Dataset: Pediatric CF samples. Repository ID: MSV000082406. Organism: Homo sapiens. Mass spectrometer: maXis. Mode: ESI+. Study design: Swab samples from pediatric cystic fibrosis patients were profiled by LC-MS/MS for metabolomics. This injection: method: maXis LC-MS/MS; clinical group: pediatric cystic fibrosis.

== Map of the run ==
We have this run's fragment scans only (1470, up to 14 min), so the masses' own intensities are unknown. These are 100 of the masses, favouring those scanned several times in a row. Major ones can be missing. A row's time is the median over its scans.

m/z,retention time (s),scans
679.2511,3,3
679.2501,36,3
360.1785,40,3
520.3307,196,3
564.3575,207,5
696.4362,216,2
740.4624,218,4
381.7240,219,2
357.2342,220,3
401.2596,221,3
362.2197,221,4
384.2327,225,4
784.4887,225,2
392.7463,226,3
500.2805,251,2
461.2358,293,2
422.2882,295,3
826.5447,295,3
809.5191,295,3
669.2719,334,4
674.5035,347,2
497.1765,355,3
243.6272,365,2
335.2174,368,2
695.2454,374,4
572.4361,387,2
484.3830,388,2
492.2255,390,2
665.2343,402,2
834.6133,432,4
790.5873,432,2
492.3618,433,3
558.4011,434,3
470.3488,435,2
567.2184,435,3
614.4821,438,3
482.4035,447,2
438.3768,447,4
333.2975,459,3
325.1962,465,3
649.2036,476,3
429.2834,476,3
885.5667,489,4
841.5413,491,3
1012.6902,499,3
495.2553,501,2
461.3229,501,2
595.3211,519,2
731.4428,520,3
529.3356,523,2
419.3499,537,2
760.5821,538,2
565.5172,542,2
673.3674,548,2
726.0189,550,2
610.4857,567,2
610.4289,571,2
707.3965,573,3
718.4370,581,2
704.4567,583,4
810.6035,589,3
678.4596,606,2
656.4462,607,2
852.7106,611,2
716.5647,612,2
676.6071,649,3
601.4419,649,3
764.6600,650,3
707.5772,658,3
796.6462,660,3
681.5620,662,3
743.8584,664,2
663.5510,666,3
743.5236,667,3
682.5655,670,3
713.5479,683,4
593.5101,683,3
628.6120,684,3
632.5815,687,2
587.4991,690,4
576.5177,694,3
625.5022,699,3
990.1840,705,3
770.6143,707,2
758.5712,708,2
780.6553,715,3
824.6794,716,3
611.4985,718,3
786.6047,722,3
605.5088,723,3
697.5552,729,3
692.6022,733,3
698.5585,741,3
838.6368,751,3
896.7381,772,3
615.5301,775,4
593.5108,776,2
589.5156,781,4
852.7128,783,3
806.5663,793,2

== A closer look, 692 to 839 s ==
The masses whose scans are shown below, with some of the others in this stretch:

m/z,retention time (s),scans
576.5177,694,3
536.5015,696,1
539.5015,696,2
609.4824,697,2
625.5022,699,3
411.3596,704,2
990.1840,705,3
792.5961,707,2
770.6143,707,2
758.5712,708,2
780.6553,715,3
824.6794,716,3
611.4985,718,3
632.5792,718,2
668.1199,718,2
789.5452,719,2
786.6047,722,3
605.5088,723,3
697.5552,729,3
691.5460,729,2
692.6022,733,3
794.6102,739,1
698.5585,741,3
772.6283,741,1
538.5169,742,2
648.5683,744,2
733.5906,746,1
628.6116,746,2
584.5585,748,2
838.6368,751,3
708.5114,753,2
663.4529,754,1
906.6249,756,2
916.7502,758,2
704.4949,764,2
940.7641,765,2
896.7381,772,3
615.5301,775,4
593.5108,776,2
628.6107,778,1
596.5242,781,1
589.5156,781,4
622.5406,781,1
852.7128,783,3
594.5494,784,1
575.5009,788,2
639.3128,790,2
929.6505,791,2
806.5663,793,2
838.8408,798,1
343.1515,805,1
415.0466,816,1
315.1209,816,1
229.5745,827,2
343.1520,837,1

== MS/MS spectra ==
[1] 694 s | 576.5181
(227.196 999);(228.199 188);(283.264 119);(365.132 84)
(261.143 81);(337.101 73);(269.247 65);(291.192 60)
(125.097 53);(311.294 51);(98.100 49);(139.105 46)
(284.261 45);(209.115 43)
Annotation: Ion C33H70NO6+, likely [M+NH4]+ of C33H66O6; structure open. Some main peaks are unassigned, so the spectrum may be mixed.

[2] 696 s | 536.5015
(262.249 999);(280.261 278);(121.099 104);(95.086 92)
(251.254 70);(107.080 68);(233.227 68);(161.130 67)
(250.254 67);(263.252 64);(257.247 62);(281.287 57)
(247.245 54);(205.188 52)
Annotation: The ion is C34H66NO3+. Some main peaks are unassigned, so the spectrum may be mixed.

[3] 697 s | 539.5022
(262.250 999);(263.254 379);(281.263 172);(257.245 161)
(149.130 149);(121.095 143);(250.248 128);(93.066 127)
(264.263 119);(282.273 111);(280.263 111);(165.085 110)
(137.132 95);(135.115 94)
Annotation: The ion is C34H67O4+. This scan alone may not settle the call. Some main peaks are unassigned, so the spectrum may be mixed.

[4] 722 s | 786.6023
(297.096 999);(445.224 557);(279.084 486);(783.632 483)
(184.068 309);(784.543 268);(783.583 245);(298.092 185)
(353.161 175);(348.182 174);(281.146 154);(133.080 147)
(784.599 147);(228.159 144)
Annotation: Best ion formula, uncertain: C44H85NO8P+. This scan alone may not settle the call.

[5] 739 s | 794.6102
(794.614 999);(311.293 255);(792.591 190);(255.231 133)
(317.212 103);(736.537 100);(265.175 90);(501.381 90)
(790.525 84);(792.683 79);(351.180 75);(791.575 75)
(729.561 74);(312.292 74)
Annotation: Best ion formula, uncertain: C44H85NNaO9+. Another ion of the same compound would help confirm this.

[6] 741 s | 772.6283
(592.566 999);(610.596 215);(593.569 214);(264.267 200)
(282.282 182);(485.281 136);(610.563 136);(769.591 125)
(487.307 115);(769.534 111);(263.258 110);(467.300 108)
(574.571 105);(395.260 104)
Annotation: Best ion formula, uncertain: C44H86NO9+.

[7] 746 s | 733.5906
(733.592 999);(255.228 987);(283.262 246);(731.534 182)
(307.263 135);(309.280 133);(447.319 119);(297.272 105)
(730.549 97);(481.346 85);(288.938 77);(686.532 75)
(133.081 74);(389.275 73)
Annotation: No annotation.

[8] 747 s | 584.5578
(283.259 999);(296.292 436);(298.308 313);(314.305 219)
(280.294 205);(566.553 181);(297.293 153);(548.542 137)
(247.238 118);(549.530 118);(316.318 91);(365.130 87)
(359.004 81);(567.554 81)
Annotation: Best ion formula, uncertain: C36H74NO4+. Some main peaks are unassigned, so the spectrum may be mixed.

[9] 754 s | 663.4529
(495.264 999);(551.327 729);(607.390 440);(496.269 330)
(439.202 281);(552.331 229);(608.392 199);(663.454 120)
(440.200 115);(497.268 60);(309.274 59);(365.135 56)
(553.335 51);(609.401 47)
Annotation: Putatively Tris(2,4-di-tert-butylphenyl)phosphate (C42H63O4P, [M+H]+): CC(C)(C)c1ccc(OP(=O)(Oc2ccc(C(C)(C)C)cc2C(C)(C)C)Oc2ccc(C(C)(C)C)cc2C(C)(C)C)c(C(C)(C)C)c1. Belongs to Organic phosphoric acids and derivatives.
Peak formulas, by exact mass: 663.454: precursor; 607.390: C38H56O4P+ loss of C4H8; 551.327: C34H48O4P+; 495.264: C30H40O4P+; 439.202: C26H32O4P+

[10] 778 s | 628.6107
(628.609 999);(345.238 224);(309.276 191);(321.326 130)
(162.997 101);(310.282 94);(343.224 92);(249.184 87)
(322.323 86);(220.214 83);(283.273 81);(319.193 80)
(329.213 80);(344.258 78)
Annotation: Not annotated.

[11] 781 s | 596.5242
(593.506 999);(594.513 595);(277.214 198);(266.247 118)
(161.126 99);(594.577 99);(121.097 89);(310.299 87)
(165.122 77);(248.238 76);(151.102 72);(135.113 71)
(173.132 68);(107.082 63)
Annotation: Low-mass fragments fit 173.132 C13H17+, 165.122 C6H17N2O3+.

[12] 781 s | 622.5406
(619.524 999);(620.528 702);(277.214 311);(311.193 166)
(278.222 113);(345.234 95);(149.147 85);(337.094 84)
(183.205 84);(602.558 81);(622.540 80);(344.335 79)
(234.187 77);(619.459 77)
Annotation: Unknown.

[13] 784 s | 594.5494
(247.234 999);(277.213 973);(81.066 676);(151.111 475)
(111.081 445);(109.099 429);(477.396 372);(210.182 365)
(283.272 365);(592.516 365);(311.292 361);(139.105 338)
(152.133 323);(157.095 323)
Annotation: Low-mass fragments fit 151.111 C10H15O+, 111.081 C7H11O+.

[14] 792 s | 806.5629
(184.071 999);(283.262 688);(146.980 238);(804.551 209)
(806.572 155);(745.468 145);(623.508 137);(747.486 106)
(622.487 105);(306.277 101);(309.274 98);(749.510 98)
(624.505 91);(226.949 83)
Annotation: The ion is C46H81NO8P+. This scan alone may not settle the call.

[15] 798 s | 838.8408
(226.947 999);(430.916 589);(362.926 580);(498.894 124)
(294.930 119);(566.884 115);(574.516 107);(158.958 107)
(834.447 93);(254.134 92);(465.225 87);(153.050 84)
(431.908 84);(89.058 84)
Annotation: Reads as salt cluster ion. This scan alone may not settle the call.

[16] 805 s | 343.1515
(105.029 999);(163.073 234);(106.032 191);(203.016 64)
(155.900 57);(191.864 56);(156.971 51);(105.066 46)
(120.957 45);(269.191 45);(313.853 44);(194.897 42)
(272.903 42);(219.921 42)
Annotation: The ion is C20H23O5+. This scan alone may not settle the call. Some main peaks are unassigned, so the spectrum may be mixed.

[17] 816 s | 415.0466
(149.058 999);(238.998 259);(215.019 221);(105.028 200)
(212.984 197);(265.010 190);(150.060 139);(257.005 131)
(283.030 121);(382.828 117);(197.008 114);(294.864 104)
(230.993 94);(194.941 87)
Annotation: Best ion formula, uncertain: C15H16ClN4O6S+.
Ranked candidates for C15H15ClN4O6S [M+H]+: 0.46 CCOC(=O)c1ccccc1S(=O)(=O)NC(=O)Nc1nc(Cl)cc(OC)n1; 0.54 not listed
Peak formulas, by exact mass: 283.030: C12H12ClN2O2S+; 265.010: C7H8ClN3O6+•; 197.008: C8H5O6+; 149.058: C4H10ClN4+

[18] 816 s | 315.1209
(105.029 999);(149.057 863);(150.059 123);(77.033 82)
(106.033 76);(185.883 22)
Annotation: The ion is C18H19O5+. This scan alone may not settle the call. Some main peaks are unassigned, so the spectrum may be mixed.

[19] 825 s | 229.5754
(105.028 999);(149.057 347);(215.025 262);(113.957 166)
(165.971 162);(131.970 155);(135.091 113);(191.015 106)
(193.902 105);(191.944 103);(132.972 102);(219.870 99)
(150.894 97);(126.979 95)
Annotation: Reads as inorganic or metal-containing ion.

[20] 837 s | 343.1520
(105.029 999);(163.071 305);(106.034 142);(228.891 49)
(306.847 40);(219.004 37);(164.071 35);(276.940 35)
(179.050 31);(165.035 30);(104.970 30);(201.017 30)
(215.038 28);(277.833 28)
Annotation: The ion is C20H23O5+. Some main peaks are unassigned, so the spectrum may be mixed.

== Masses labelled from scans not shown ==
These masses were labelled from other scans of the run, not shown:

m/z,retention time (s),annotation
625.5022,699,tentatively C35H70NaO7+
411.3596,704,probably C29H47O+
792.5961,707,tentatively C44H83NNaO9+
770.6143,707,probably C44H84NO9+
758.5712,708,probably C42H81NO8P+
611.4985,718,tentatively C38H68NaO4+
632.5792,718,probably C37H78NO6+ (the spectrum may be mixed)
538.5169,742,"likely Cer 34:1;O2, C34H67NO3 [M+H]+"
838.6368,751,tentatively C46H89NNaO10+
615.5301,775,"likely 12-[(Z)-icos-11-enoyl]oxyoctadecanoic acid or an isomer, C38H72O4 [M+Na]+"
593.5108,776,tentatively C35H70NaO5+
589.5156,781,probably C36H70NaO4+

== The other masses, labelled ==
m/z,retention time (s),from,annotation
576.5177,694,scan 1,probably C33H66O6 [M+NH4]+ (the spectrum may be mixed)
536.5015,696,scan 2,probably C34H66NO3+ (the spectrum may be mixed)
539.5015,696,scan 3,probably C34H67O4+ (the spectrum may be mixed)
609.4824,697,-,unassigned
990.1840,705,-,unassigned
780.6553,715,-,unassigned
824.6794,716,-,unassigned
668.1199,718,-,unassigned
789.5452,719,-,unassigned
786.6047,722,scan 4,tentatively C44H85NO8P+
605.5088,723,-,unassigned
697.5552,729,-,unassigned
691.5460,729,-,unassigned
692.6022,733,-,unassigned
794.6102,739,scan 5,tentatively C44H85NNaO9+
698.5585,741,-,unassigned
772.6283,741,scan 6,tentatively C44H86NO9+
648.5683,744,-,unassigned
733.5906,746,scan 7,unassigned
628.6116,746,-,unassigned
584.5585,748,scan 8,tentatively C36H74NO4+ (the spectrum may be mixed)
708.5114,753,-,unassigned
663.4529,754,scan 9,"putatively Tris(2,4-di-tert-butylphenyl)phosphate, C42H63O4P [M+H]+, usually a lab contaminant"
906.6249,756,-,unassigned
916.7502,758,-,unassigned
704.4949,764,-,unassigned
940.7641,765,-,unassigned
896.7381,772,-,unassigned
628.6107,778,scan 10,unassigned
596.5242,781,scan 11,unassigned
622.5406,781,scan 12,unassigned
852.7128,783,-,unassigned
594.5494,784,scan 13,unassigned
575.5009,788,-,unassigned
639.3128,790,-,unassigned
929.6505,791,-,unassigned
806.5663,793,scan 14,probably C46H81NO8P+
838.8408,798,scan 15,probably a salt cluster ion
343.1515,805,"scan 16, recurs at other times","probably C20H23O5+ (the spectrum may be mixed) (perhaps background, or a peak's tail)"
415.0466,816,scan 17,tentatively C15H16ClN4O6S+
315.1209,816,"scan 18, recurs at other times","probably C18H19O5+ (the spectrum may be mixed) (perhaps background, or a peak's tail)"
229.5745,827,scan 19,probably an inorganic or metal-containing ion
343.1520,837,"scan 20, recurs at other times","probably C20H23O5+ (the spectrum may be mixed) (perhaps background, or a peak's tail)"